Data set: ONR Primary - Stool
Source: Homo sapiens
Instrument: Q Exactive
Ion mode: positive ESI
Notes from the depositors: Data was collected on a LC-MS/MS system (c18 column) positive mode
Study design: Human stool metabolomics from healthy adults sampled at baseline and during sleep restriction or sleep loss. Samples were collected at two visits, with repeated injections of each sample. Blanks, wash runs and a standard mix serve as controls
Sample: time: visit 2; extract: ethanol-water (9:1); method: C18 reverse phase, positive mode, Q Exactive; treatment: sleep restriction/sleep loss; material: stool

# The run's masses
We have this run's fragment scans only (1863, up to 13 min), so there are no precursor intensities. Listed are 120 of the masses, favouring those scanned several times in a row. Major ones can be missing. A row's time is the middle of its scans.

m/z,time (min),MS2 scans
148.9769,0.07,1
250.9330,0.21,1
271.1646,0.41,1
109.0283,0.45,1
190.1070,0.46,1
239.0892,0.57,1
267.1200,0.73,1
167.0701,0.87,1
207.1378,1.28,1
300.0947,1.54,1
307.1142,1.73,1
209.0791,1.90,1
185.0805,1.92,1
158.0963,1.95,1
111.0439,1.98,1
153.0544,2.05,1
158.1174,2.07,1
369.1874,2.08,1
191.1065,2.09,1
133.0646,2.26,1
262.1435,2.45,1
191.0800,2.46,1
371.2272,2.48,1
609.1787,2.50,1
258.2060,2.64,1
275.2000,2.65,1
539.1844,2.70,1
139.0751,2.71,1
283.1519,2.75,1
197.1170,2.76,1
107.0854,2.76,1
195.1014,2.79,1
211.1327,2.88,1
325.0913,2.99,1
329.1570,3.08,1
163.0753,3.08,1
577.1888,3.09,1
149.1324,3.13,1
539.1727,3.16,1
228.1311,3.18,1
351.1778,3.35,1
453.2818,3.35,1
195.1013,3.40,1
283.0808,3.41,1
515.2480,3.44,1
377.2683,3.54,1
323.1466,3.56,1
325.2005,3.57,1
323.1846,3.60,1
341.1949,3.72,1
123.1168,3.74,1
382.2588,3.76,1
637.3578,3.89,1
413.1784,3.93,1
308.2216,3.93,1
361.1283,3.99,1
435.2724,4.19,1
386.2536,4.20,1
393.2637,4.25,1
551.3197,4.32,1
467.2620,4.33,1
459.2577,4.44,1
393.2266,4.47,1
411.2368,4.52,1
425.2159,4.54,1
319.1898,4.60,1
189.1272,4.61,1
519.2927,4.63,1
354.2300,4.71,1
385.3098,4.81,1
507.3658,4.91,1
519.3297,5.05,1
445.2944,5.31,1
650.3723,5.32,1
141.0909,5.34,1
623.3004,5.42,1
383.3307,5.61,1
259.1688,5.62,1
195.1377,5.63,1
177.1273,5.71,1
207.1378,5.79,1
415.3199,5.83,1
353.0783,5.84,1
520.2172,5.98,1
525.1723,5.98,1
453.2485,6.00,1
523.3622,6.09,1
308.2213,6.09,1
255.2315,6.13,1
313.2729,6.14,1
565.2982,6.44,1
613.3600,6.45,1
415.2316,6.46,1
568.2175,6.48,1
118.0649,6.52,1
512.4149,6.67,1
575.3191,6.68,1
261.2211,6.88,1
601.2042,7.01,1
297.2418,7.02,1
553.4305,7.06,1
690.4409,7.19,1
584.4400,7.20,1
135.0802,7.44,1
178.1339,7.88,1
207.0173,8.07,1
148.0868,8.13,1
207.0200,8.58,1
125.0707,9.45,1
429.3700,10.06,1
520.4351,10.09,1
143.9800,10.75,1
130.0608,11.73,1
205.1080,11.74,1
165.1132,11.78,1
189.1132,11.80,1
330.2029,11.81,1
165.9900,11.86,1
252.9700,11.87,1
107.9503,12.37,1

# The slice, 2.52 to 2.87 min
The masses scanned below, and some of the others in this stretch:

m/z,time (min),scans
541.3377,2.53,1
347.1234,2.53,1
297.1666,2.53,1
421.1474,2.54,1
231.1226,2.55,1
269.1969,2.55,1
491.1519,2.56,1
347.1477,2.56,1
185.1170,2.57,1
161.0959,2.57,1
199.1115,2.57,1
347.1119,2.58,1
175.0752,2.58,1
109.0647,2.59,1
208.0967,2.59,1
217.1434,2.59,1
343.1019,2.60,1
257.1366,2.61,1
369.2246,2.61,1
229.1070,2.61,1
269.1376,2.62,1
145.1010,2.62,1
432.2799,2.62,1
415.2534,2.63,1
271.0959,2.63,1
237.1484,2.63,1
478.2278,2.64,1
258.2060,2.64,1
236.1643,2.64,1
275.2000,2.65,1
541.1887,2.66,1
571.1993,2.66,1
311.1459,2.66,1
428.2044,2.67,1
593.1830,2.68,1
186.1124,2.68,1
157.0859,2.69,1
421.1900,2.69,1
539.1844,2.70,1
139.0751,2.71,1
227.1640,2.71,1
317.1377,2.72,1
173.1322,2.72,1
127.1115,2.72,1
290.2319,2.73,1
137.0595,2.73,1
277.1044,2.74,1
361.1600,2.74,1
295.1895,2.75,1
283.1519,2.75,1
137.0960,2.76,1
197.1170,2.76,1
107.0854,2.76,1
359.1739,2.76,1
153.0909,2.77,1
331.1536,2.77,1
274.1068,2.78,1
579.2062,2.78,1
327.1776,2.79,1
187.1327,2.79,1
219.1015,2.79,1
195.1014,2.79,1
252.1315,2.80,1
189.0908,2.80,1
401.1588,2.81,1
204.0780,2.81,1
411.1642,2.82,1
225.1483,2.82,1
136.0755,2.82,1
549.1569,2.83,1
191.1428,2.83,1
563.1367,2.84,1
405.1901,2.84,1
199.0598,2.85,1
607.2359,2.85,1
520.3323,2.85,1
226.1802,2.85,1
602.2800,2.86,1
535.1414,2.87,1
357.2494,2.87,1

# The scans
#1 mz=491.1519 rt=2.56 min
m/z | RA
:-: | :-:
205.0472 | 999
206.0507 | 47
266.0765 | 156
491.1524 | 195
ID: Likely formula C22H28O11 ([M+Na]+, ion C22H28NaO11+). (p = 0.96).
Structure candidates for C22H28O11 [M+Na]+, most likely first: COc1cc(C(=O)C(CO)Oc2c(OC)cc(C(O)C(O)CO)cc2OC)cc(OC)c1O (in silico): 19% | none of these: 81%
Fragment ions: 205.0472 C9H10NaO4+ | 266.0765 C11H15NaO6+• | 491.1524 C22H28NaO11+ precursor

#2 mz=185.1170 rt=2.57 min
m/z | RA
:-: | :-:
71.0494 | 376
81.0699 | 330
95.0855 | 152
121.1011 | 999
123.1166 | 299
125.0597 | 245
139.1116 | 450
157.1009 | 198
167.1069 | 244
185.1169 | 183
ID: Ion formula C10H17O3+; adduct and structure open. (p = 1.00).
Fragment ions: 71.0494 C4H7O+ | 81.0699 C6H9+ | 95.0855 C7H11+ | 123.1166 C9H15+ | 125.0597 C7H9O2+ | 139.1116 C9H15O+ | 167.1069 C10H15O2+ | 185.1169 C10H17O3+ precursor

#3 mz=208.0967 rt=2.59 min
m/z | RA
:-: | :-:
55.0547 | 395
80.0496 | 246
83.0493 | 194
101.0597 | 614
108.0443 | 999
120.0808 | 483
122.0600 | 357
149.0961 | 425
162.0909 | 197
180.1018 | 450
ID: Ion formula C11H14NO3+; adduct and structure open. (p = 0.93).
Fragment ions: 55.0547 C4H7+ | 80.0496 C5H6N+ | 83.0493 C5H7O+ | 101.0597 C5H9O2+ | 108.0443 C6H6NO+ | 120.0808 C8H10N+ | 122.0600 C7H8NO+ | 149.0961 C10H13O+ | 162.0909 C10H12NO+ | 180.1018 C10H14NO2+

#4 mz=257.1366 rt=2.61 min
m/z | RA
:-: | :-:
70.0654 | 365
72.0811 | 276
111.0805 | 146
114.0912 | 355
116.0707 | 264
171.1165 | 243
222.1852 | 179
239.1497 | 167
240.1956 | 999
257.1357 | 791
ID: Small ions: 171.1165 C13H15+, 114.0912 C6H12NO+, 111.0805 C7H11O+, 72.0811 C4H10N+, 70.0654 C4H8N+. No confident formula. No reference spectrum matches.

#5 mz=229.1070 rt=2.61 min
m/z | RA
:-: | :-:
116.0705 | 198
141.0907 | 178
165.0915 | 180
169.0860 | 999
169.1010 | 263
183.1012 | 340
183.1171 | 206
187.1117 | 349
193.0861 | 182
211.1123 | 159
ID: Likely formula C11H16O5 ([M+H]+, ion C11H17O5+). (p = 0.91).
Fragment ions: 141.0907 C8H13O2+ | 165.0915 C10H13O2+ | 169.0860 C9H13O3+ | 183.1012 C10H15O3+ | 193.0861 C11H13O3+

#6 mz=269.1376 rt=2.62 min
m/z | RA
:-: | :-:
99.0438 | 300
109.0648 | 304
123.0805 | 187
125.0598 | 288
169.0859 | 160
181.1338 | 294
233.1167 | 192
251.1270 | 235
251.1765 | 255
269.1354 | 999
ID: Mass differences fit H2O to 251.1270, 2 H2O to 233.1167. Small ions: 125.0598 C7H9O2+, 109.0648 C7H9O+, 99.0438 C5H7O2+. No confident formula. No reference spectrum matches.

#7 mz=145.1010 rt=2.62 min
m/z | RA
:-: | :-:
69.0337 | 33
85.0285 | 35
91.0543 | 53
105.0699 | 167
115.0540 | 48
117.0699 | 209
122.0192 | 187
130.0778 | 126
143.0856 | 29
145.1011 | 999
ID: Ion formula C11H13+; adduct and structure open. Possibly formed in the source. (p = 1.00).
Fragment ions: 91.0543 C7H7+ | 105.0699 C8H9+ | 115.0540 C9H7+ | 117.0699 C9H9+ | 130.0778 C10H10+• | 145.1011 C11H13+ precursor

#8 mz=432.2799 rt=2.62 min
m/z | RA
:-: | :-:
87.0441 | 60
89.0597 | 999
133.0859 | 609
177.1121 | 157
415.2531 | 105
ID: Likely Nonaethylene glycol, OCCOCCOCCOCCOCCOCCOCCOCCOCCO (C18H38O10, [M+NH4]+). (p = 0.88). Class: Organooxygen compounds.
Structure candidates for C18H38O10 [M+NH4]+, most likely first: Nonaethylene glycol, OCCOCCOCCOCCOCCOCCOCCOCCOCCO: 88% | none of these: 12%
Fragment ions: 87.0441 C4H7O2+ | 89.0597 C4H9O2+ | 177.1121 C8H17O4+ | 415.2531 C18H39O10+

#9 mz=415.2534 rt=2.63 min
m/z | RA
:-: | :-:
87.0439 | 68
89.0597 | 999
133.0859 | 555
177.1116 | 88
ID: Comes out with scan 8, and together they fit one molecule, C18H38O10, as [M+NH4]+ there and [M+H]+ here. Nonaethylene glycol, OCCOCCOCCOCCOCCOCCOCCOCCOCCO; C18H38O10, [M+H]+. No standard was run. (p = 0.92). Class: Organooxygen compounds.
Structure candidates for C18H38O10 [M+H]+, most likely first: Nonaethylene glycol, OCCOCCOCCOCCOCCOCCOCCOCCOCCO: 92% | none of these: 8%
Fragment ions: 87.0439 C4H7O2+ | 89.0597 C4H9O2+ | 177.1116 C8H17O4+

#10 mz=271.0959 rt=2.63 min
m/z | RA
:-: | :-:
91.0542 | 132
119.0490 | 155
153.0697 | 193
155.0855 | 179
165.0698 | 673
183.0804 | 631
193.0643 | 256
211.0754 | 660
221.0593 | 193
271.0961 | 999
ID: [M+H]+ of C16H14O4; a weak lead is COc1cc(C=Cc2ccc(O)c(C=O)c2)ccc1O or something close to it. (p = 0.50). Class: Stilbenes.
Structure candidates for C16H14O4 [M+H]+, most likely first: COc1cc(C=Cc2ccc(O)c(C=O)c2)ccc1O: 12% | COc1cc(C=Cc2ccc(O)cc2)cc(C=O)c1O (in silico): 5% | none of these: 83%
Fragment ions: 91.0542 C7H7+ | 119.0490 C8H7O+ | 153.0697 C12H9+ | 155.0855 C12H11+ | 165.0698 C13H9+ | 183.0804 C13H11O+ | 193.0643 C14H9O+ | 211.0754 C14H11O2+ | 221.0593 C15H9O2+ | 271.0961 C16H15O4+ precursor

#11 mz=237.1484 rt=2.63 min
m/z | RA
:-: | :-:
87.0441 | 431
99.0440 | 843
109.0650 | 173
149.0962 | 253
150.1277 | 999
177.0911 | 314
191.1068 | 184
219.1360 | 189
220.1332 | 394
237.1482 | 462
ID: Likely formula C14H20O3 ([M+H]+, ion C14H21O3+). (p = 0.94).
Fragment ions: 87.0441 C4H7O2+ | 99.0440 C5H7O2+ | 109.0650 C7H9O+ | 149.0962 C10H13O+ | 177.0911 C11H13O2+ | 191.1068 C12H15O2+ | 237.1482 C14H21O3+ precursor

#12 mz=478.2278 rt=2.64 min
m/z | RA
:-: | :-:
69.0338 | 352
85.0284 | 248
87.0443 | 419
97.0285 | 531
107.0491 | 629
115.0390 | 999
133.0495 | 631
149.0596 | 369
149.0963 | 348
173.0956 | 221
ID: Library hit: CC(CCc1ccc(O)cc1)OC1OC(COC2OCC(O)(CO)C2O)C(O)C(O)C1O; C21H32O11; [M+NH4]+. No standard was run, so an isomer is possible. (Lipids and lipid-like molecules / Fatty Acyls).
Fragment ions: 69.0338 C4H5O+ | 85.0284 C4H5O2+ | 87.0443 C4H7O2+ | 97.0285 C5H5O2+ | 107.0491 C7H7O+ | 115.0390 C5H7O3+ | 133.0495 C5H9O4+ | 149.0596 C9H9O2+ | 149.0963 C10H13O+ | 173.0956 C12H13O+

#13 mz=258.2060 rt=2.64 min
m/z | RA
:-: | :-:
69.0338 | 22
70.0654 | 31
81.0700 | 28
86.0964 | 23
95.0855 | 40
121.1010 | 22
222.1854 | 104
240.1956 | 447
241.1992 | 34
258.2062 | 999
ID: Likely formula C14H27NO3 ([M+H]+, ion C14H28NO3+). (p = 0.91).
Structure candidates for C14H27NO3 [M+H]+, most likely first: CC1NC(CCCCCCCC(=O)O)CCC1O: 20% | none of these: 80%
Fragment ions: 69.0338 C4H5O+ | 70.0654 C4H8N+ | 81.0700 C6H9+ | 86.0964 C5H12N+ | 95.0855 C7H11+ | 222.1854 C14H24NO+ | 240.1956 C14H26NO2+ | 258.2062 C14H28NO3+ precursor

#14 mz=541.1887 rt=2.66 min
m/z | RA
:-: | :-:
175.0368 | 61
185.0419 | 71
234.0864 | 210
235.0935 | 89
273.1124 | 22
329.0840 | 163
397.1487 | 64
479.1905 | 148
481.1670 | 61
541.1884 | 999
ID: Likely formula C23H34O13 ([M+Na]+, ion C23H34NaO13+). (p = 0.97). Class: Saccharolipids.
Structure candidates for C23H34O13 [M+Na]+, most likely first: COc1cc(CCCO)cc(OC)c1OC1OC(COC(=O)CC(C)(O)CC(=O)O)C(O)C(O)C1O (in silico): 21% | none of these: 79%
Fragment ions: 175.0368 C8H8NaO3+ | 185.0419 C6H10NaO5+ | 234.0864 C11H15NaO4+• | 235.0935 C11H16NaO4+ | 273.1124 C16H17O4+ | 329.0840 C12H18NaO9+ | 397.1487 C19H25O9+ | 479.1905 C22H32NaO10+ | 481.1670 C21H30NaO11+ | 541.1884 C23H34NaO13+ precursor

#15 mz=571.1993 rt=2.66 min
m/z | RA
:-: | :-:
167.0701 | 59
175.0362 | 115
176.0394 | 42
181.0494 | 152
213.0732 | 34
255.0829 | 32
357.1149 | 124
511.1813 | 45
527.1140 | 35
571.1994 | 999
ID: Likely formula C24H36O14 ([M+Na]+, ion C24H36NaO14+). (p = 0.76).
Fragment ions: 167.0701 C9H11O3+ | 175.0362 C8H8NaO3+ | 181.0494 C9H9O4+ | 213.0732 C8H14NaO5+ | 255.0829 C10H16NaO6+ | 357.1149 C14H22NaO9+ | 511.1813 C24H31O12+ | 571.1994 C24H36NaO14+ precursor

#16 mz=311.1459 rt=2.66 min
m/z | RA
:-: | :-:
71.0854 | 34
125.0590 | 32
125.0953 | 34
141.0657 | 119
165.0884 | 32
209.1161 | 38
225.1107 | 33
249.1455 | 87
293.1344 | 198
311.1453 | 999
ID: Tentative composition C14H24NaO6+.

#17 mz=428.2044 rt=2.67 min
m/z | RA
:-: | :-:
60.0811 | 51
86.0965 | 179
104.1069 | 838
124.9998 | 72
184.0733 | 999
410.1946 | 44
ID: Likely the lipid LPC 9:1;O2 (C17H34NO9P, [M+H]+). (p = 0.78).
Fragment ions: 60.0811 C3H10N+ | 86.0965 C5H12N+ | 104.1069 C5H14NO+ | 124.9998 C2H6O4P+ | 184.0733 C5H15NO4P+ | 410.1946 C17H33NO8P+

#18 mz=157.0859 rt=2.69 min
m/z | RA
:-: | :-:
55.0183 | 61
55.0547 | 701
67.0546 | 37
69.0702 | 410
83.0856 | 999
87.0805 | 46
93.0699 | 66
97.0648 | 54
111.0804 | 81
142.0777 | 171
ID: Ion formula C8H13O3+; adduct and structure open. (p = 1.00).
Fragment ions: 55.0183 C3H3O+ | 55.0547 C4H7+ | 69.0702 C5H9+ | 83.0856 C6H11+ | 87.0805 C5H11O+ | 93.0699 C7H9+ | 97.0648 C6H9O+ | 111.0804 C7H11O+

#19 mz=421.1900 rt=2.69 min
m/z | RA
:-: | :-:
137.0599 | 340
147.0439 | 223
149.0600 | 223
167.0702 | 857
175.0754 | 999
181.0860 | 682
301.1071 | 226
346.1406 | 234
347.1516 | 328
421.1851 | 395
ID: Small ions: 137.0599 C8H9O2+. No confident formula. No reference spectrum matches.

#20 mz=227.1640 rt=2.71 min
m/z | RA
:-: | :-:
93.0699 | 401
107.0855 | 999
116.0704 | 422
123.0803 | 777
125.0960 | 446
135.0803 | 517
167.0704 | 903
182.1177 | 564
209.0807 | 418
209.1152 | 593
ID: Tentative composition C13H23O3+. (p = 0.59).
Fragment ions: 93.0699 C7H9+ | 107.0855 C8H11+

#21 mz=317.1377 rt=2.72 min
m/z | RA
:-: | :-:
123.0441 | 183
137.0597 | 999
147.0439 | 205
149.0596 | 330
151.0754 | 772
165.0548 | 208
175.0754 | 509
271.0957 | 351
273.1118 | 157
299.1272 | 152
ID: Ion formula C18H21O5+; adduct and structure open. (p = 1.00).
Fragment ions: 123.0441 C7H7O2+ | 137.0597 C8H9O2+ | 147.0439 C9H7O2+ | 149.0596 C9H9O2+ | 151.0754 C9H11O2+ | 165.0548 C9H9O3+ | 175.0754 C11H11O2+ | 271.0957 C16H15O4+ | 273.1118 C16H17O4+ | 299.1272 C18H19O4+

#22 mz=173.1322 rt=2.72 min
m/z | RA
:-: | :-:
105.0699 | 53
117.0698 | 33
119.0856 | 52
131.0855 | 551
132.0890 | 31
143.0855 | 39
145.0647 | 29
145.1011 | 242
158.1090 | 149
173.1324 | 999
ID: Ion formula C13H17+; adduct and structure open. (p = 1.00).
Fragment ions: 105.0699 C8H9+ | 117.0698 C9H9+ | 119.0856 C9H11+ | 131.0855 C10H11+ | 143.0855 C11H11+ | 145.1011 C11H13+ | 158.1090 C12H14+• | 173.1324 C13H17+ precursor

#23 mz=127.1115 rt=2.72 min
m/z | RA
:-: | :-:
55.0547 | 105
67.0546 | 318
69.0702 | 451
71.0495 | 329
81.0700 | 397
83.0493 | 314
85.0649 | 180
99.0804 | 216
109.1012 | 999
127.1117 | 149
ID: Ion formula C8H15O+; adduct and structure open. (p = 1.00).
Fragment ions: 55.0547 C4H7+ | 67.0546 C5H7+ | 69.0702 C5H9+ | 71.0495 C4H7O+ | 81.0700 C6H9+ | 83.0493 C5H7O+ | 85.0649 C5H9O+ | 99.0804 C6H11O+ | 109.1012 C8H13+ | 127.1117 C8H15O+ precursor

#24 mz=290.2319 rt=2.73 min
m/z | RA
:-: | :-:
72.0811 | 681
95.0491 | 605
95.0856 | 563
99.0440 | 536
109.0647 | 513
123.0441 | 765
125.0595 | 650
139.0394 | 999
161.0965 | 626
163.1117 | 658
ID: Small ions: 72.0811 C4H10N+. No confident formula. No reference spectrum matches.

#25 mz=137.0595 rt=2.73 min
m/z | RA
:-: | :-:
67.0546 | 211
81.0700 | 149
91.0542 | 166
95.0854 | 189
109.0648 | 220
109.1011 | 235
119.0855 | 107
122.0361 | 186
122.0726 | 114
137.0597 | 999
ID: Likely formula C8H8O2 ([M+H]+, ion C8H9O2+). (p = 0.79).
Fragment ions: 67.0546 C5H7+ | 81.0700 C6H9+ | 91.0542 C7H7+ | 109.0648 C7H9O+ | 122.0361 C7H6O2+• | 137.0597 C8H9O2+ precursor

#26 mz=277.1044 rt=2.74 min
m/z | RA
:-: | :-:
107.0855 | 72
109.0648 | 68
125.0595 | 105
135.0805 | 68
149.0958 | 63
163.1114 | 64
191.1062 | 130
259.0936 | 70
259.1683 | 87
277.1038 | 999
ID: Likely formula C13H18O5 ([M+Na]+, ion C13H18NaO5+). (p = 0.87).
Fragment ions: 107.0855 C8H11+ | 109.0648 C7H9O+ | 125.0595 C7H9O2+ | 149.0958 C10H13O+ | 163.1114 C11H15O+ | 191.1062 C12H15O2+ | 259.0936 C13H16NaO4+ | 277.1038 C13H18NaO5+ precursor

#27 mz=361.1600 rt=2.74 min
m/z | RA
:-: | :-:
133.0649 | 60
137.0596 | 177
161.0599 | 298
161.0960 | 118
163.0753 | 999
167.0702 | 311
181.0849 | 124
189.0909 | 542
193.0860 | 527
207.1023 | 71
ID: Tentative formulas, best first: C15H25N2O8+, score 0.81. If C15H25N2O8+: fragment formulas: 207.1023 C12H15O3+, 193.0860 C11H13O3+, 189.0909 C12H13O2+, 167.0702 C9H11O3+, 163.0753 C10H11O2+, 161.0960 C11H13O+, 161.0599 C10H9O2+, 137.0596 C8H9O2+, 133.0649 C9H9O+. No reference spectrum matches.

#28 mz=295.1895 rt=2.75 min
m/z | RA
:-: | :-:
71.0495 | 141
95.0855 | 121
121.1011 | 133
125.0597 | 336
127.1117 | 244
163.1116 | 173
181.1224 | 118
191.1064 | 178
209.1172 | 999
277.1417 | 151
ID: Ion formula C17H27O4+; adduct and structure open. (p = 1.00).
Fragment ions: 71.0495 C4H7O+ | 95.0855 C7H11+ | 125.0597 C7H9O2+ | 127.1117 C8H15O+ | 163.1116 C11H15O+ | 181.1224 C11H17O2+ | 191.1064 C12H15O2+ | 209.1172 C12H17O3+

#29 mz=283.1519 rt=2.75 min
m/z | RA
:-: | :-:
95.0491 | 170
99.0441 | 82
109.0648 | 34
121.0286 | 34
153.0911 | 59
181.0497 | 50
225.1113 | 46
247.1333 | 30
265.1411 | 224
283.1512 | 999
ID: Tentative composition C13H24NaO5+. This scan alone may not settle the call. (p = 0.56).
Fragment ions: 95.0491 C6H7O+ | 99.0441 C5H7O2+ | 109.0648 C7H9O+ | 121.0286 C7H5O2+ | 153.0911 C9H13O2+ | 265.1411 C13H22NaO4+ | 283.1512 C13H24NaO5+ precursor

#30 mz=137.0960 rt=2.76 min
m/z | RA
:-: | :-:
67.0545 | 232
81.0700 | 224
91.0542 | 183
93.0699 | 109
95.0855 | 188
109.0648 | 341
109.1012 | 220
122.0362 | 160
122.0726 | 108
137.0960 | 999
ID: Ion formula C9H13O+; adduct and structure open. (p = 1.00).
Fragment ions: 67.0545 C5H7+ | 81.0700 C6H9+ | 91.0542 C7H7+ | 93.0699 C7H9+ | 95.0855 C7H11+ | 109.0648 C7H9O+ | 109.1012 C8H13+ | 122.0726 C8H10O+• | 137.0960 C9H13O+ precursor

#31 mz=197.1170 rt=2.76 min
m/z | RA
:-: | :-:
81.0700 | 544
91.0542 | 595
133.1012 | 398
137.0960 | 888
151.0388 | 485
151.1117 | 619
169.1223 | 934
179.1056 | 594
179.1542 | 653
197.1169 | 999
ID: Ion formula C11H17O3+; adduct and structure open. (p = 1.00).
Fragment ions: 81.0700 C6H9+ | 91.0542 C7H7+ | 137.0960 C9H13O+ | 151.1117 C10H15O+ | 169.1223 C10H17O2+ | 197.1169 C11H17O3+ precursor

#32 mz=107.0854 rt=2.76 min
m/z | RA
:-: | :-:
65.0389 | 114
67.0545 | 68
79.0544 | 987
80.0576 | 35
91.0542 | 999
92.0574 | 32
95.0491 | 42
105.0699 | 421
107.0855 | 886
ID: Ion formula C8H11+; adduct and structure open. (p = 1.00).
Fragment ions: 65.0389 C5H5+ | 67.0545 C5H7+ | 79.0544 C6H7+ | 91.0542 C7H7+ | 107.0855 C8H11+ precursor

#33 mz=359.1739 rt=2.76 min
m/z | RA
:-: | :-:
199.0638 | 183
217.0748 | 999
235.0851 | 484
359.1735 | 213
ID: Reads as metal adduct ion. (p = 0.77)

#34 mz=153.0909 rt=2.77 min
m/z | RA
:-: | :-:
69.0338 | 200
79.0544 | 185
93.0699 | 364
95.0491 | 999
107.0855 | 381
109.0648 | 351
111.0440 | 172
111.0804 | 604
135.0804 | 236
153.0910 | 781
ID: Ion formula C9H13O2+; adduct and structure open. (p = 1.00).
Fragment ions: 69.0338 C4H5O+ | 79.0544 C6H7+ | 93.0699 C7H9+ | 95.0491 C6H7O+ | 107.0855 C8H11+ | 109.0648 C7H9O+ | 111.0440 C6H7O2+ | 111.0804 C7H11O+ | 153.0910 C9H13O2+ precursor

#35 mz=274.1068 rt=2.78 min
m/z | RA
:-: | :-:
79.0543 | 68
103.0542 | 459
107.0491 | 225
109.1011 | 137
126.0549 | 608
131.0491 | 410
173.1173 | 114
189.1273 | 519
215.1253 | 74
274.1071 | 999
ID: Ion formula C15H16NO4+; adduct and structure open. (p = 1.00).
Structure candidates for C15H15NO4 [M+H]+, most likely first: Cc1cc(O)cc(=O)n1C(Cc1ccccc1)C(=O)O: 17% | Cc1c(O)c(=O)ccn1C(Cc1ccccc1)C(=O)O: 16% | none of these: 67%
Fragment ions: 79.0543 C6H7+ | 103.0542 C8H7+ | 107.0491 C7H7O+ | 126.0549 C6H8NO2+ | 131.0491 C9H7O+ | 274.1071 C15H16NO4+ precursor

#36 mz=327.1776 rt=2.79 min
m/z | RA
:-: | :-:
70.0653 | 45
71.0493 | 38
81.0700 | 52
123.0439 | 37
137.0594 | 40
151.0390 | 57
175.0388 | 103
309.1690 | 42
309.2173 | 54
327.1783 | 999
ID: Small ions: 123.0439 C7H7O2+, 81.0700 C6H9+, 71.0493 C4H7O+, 70.0653 C4H8N+. No confident formula. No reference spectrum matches.

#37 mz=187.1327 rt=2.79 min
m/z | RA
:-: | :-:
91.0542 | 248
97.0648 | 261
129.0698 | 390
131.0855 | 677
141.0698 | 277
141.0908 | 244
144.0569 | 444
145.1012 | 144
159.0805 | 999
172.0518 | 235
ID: Ion formula C10H19O3+; adduct and structure open. This scan alone may not settle the call.

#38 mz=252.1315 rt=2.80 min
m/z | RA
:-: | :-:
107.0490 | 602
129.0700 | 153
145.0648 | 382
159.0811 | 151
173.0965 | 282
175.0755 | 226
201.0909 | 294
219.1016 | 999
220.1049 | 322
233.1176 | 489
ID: No confident formula. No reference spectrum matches.

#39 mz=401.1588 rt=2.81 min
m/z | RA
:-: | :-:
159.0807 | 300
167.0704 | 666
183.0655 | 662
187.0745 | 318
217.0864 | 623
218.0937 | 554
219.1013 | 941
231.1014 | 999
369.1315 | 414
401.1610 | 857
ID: Ion formula C22H25O7+; adduct and structure open. (p = 1.00).
Structure candidates for C22H26O8 [M+H-H2O]+, most likely first: COc1cc2c(c(OC)c1O)C1c3c(cc(OC)c(O)c3OC)OCC(C2)C1CO: 7% | syringaresinol, COc1cc(C2OCC3C(c4cc(OC)c(O)c(OC)c4)OCC23)cc(OC)c1O: 5% | none of these: 88%
Fragment ions: 159.0807 C11H11O+ | 167.0704 C9H11O3+ | 183.0655 C9H11O4+ | 187.0745 C12H11O2+ | 217.0864 C13H13O3+ | 218.0937 C13H14O3+• | 219.1013 C13H15O3+ | 231.1014 C14H15O3+ | 401.1610 C22H25O7+ precursor

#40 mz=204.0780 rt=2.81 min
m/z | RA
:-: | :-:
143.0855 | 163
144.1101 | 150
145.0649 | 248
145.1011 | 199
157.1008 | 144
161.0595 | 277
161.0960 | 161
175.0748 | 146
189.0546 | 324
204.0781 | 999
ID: Small ions: 143.0855 C11H11+. Tentative formulas, best first: C8H15NO3P+, score 0.23. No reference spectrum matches.

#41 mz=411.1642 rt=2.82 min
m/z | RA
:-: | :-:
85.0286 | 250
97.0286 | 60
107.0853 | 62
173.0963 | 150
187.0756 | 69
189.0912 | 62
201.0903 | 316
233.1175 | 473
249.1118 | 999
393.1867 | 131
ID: Ion formula C20H27O9+; adduct and structure open. (p = 0.95).
Fragment ions: 85.0286 C4H5O2+ | 97.0286 C5H5O2+ | 107.0853 C8H11+ | 173.0963 C12H13O+ | 187.0756 C12H11O2+ | 189.0912 C12H13O2+ | 201.0903 C13H13O2+ | 233.1175 C14H17O3+ | 249.1118 C14H17O4+

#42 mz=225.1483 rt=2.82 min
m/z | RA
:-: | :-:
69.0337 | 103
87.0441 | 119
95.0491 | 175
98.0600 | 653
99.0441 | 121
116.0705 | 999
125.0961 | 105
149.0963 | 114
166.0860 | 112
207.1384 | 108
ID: Tentative composition C13H21O3+. Some main peaks are unassigned, so the spectrum may be mixed.

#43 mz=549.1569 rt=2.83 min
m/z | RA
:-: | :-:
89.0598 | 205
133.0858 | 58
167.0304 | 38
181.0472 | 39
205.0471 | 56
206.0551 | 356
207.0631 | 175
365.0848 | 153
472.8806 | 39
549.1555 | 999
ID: Likely formula C24H30O13 ([M+Na]+, ion C24H30NaO13+). (p = 0.97). Class: Tannins.
Structure candidates for C24H30O13 [M+Na]+, most likely first: COc1cc(C(=O)OCC2OC(Oc3c(OC)cc(CO)cc3OC)C(O)C(O)C2O)cc(OC)c1O (in silico): 16% | COc1cc(C(=O)OCC2OC(Oc3cc(OC)c(OC)c(OC)c3)C(O)C(O)C2O)cc(OC)c1O: 7% | COc1cc(OC)c(OC2OC(COC(=O)c3cc(OC)c(O)c(OC)c3)C(O)C(O)C2O)c(OC)c1 (in silico): 3% | none of these: 74%
Fragment ions: 89.0598 C4H9O2+ | 181.0472 C7H10NaO4+ | 205.0471 C9H10NaO4+ | 206.0551 C9H11NaO4+• | 207.0631 C9H12NaO4+ | 365.0848 C15H18NaO9+ | 549.1555 C24H30NaO13+ precursor

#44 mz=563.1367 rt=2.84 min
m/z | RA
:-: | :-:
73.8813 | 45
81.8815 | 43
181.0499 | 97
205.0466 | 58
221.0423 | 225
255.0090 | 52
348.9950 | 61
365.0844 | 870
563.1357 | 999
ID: [M+Na]+ of C24H28O14; a weak lead is COc1cc(C(=O)OCC2OC(Oc3c(OC)cc(C(=O)O)cc3OC)C(O)C(O)C2O)cc(OC)c1O or something close to it. (p = 0.60). Class: Tannins.
Fragment ions: 181.0499 C9H9O4+ | 205.0466 C9H10NaO4+ | 221.0423 C9H10NaO5+ | 365.0844 C15H18NaO9+ | 563.1357 C24H28NaO14+ precursor

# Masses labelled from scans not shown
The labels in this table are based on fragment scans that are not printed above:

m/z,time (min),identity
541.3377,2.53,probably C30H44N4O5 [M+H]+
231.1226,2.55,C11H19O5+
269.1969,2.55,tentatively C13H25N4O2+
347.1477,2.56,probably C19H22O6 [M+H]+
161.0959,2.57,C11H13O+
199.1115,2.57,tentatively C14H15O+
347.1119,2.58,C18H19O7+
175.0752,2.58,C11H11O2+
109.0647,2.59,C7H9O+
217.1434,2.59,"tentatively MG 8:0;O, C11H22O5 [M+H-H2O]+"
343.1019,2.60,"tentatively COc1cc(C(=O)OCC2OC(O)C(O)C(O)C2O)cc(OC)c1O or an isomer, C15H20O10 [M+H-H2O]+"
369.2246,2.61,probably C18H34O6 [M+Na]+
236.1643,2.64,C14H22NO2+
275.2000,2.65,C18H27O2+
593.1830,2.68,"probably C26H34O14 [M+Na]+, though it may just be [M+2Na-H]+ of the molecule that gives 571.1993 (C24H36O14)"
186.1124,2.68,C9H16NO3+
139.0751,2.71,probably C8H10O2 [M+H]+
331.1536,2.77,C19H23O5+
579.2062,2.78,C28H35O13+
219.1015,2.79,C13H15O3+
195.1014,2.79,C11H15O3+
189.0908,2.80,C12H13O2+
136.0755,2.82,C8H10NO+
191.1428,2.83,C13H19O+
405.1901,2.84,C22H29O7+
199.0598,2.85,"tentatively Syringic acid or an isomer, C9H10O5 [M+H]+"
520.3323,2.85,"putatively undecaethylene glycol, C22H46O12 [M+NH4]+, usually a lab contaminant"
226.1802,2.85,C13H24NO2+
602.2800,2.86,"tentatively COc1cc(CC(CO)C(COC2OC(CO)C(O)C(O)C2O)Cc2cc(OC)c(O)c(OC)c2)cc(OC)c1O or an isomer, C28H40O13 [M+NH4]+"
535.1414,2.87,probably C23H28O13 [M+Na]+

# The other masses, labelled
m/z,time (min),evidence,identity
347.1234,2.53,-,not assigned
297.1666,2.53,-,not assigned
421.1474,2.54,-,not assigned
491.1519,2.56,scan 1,probably C22H28O11 [M+Na]+
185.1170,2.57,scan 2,C10H17O3+
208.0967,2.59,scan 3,C11H14NO3+
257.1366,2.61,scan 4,not assigned
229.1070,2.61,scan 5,probably C11H16O5 [M+H]+
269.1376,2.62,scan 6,not assigned
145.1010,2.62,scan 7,C11H13+
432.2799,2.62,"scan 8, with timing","probably [M+NH4]+ of the molecule that gives 415.2534 (Nonaethylene glycol), usually a lab contaminant"
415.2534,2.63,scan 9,"Nonaethylene glycol, C18H38O10 [M+H]+, usually a lab contaminant"
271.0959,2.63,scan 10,"tentatively COc1cc(C=Cc2ccc(O)c(C=O)c2)ccc1O or an isomer, C16H14O4 [M+H]+"
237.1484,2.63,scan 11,probably C14H20O3 [M+H]+
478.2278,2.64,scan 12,"putatively CC(CCc1ccc(O)cc1)OC1OC(COC2OCC(O)(CO)C2O)C(O)C(O)C1O or an isomer, C21H32O11 [M+NH4]+"
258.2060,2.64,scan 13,probably C14H27NO3 [M+H]+
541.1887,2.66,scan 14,probably C23H34O13 [M+Na]+
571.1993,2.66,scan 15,probably C24H36O14 [M+Na]+
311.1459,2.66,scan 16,tentatively C14H24NaO6+
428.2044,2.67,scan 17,"likely LPC 9:1;O2, C17H34NO9P [M+H]+"
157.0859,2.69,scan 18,C8H13O3+
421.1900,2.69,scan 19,not assigned
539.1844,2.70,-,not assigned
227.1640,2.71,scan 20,tentatively C13H23O3+
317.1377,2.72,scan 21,C18H21O5+
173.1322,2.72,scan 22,C13H17+
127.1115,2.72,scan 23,C8H15O+
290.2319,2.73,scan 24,not assigned
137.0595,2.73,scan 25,probably C8H8O2 [M+H]+
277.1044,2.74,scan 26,probably C13H18O5 [M+Na]+
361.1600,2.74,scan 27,not assigned
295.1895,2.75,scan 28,C17H27O4+
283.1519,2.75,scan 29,tentatively C13H24NaO5+
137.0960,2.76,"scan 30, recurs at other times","C9H13O+ (perhaps background, or a peak's tail)"
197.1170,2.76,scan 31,C11H17O3+
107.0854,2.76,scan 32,C8H11+
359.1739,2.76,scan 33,probably a metal adduct ion
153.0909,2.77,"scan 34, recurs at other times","C9H13O2+ (perhaps background, or a peak's tail)"
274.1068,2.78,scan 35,C15H16NO4+
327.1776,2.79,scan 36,not assigned
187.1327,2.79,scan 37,probably C10H19O3+
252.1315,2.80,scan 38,not assigned
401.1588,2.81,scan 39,C22H25O7+
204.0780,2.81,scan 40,not assigned
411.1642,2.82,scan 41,C20H27O9+
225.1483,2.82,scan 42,tentatively C13H21O3+ (the spectrum may be mixed)
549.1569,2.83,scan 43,probably C24H30O13 [M+Na]+
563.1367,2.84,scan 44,"tentatively COc1cc(C(=O)OCC2OC(Oc3c(OC)cc(C(=O)O)cc3OC)C(O)C(O)C2O)cc(OC)c1O or an isomer, C24H28O14 [M+Na]+"
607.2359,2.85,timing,probably [M+Na]+ of the molecule that gives 602.2800 (C28H40O13)
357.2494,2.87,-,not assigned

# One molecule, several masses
- At 2.63 min, 2 masses probably come from one molecule, Nonaethylene glycol (C18H38O10), usually a lab contaminant: 415.2534 [M+H]+ and 432.2799 [M+NH4]+.
- At 2.86 min, 2 masses probably come from one molecule, tentatively COc1cc(CC(CO)C(COC2OC(CO)C(O)C(O)C2O)Cc2cc(OC)c(O)c(OC)c2)cc(OC)c1O or an isomer (C28H40O13): 602.2800 [M+NH4]+ and 607.2359 [M+Na]+.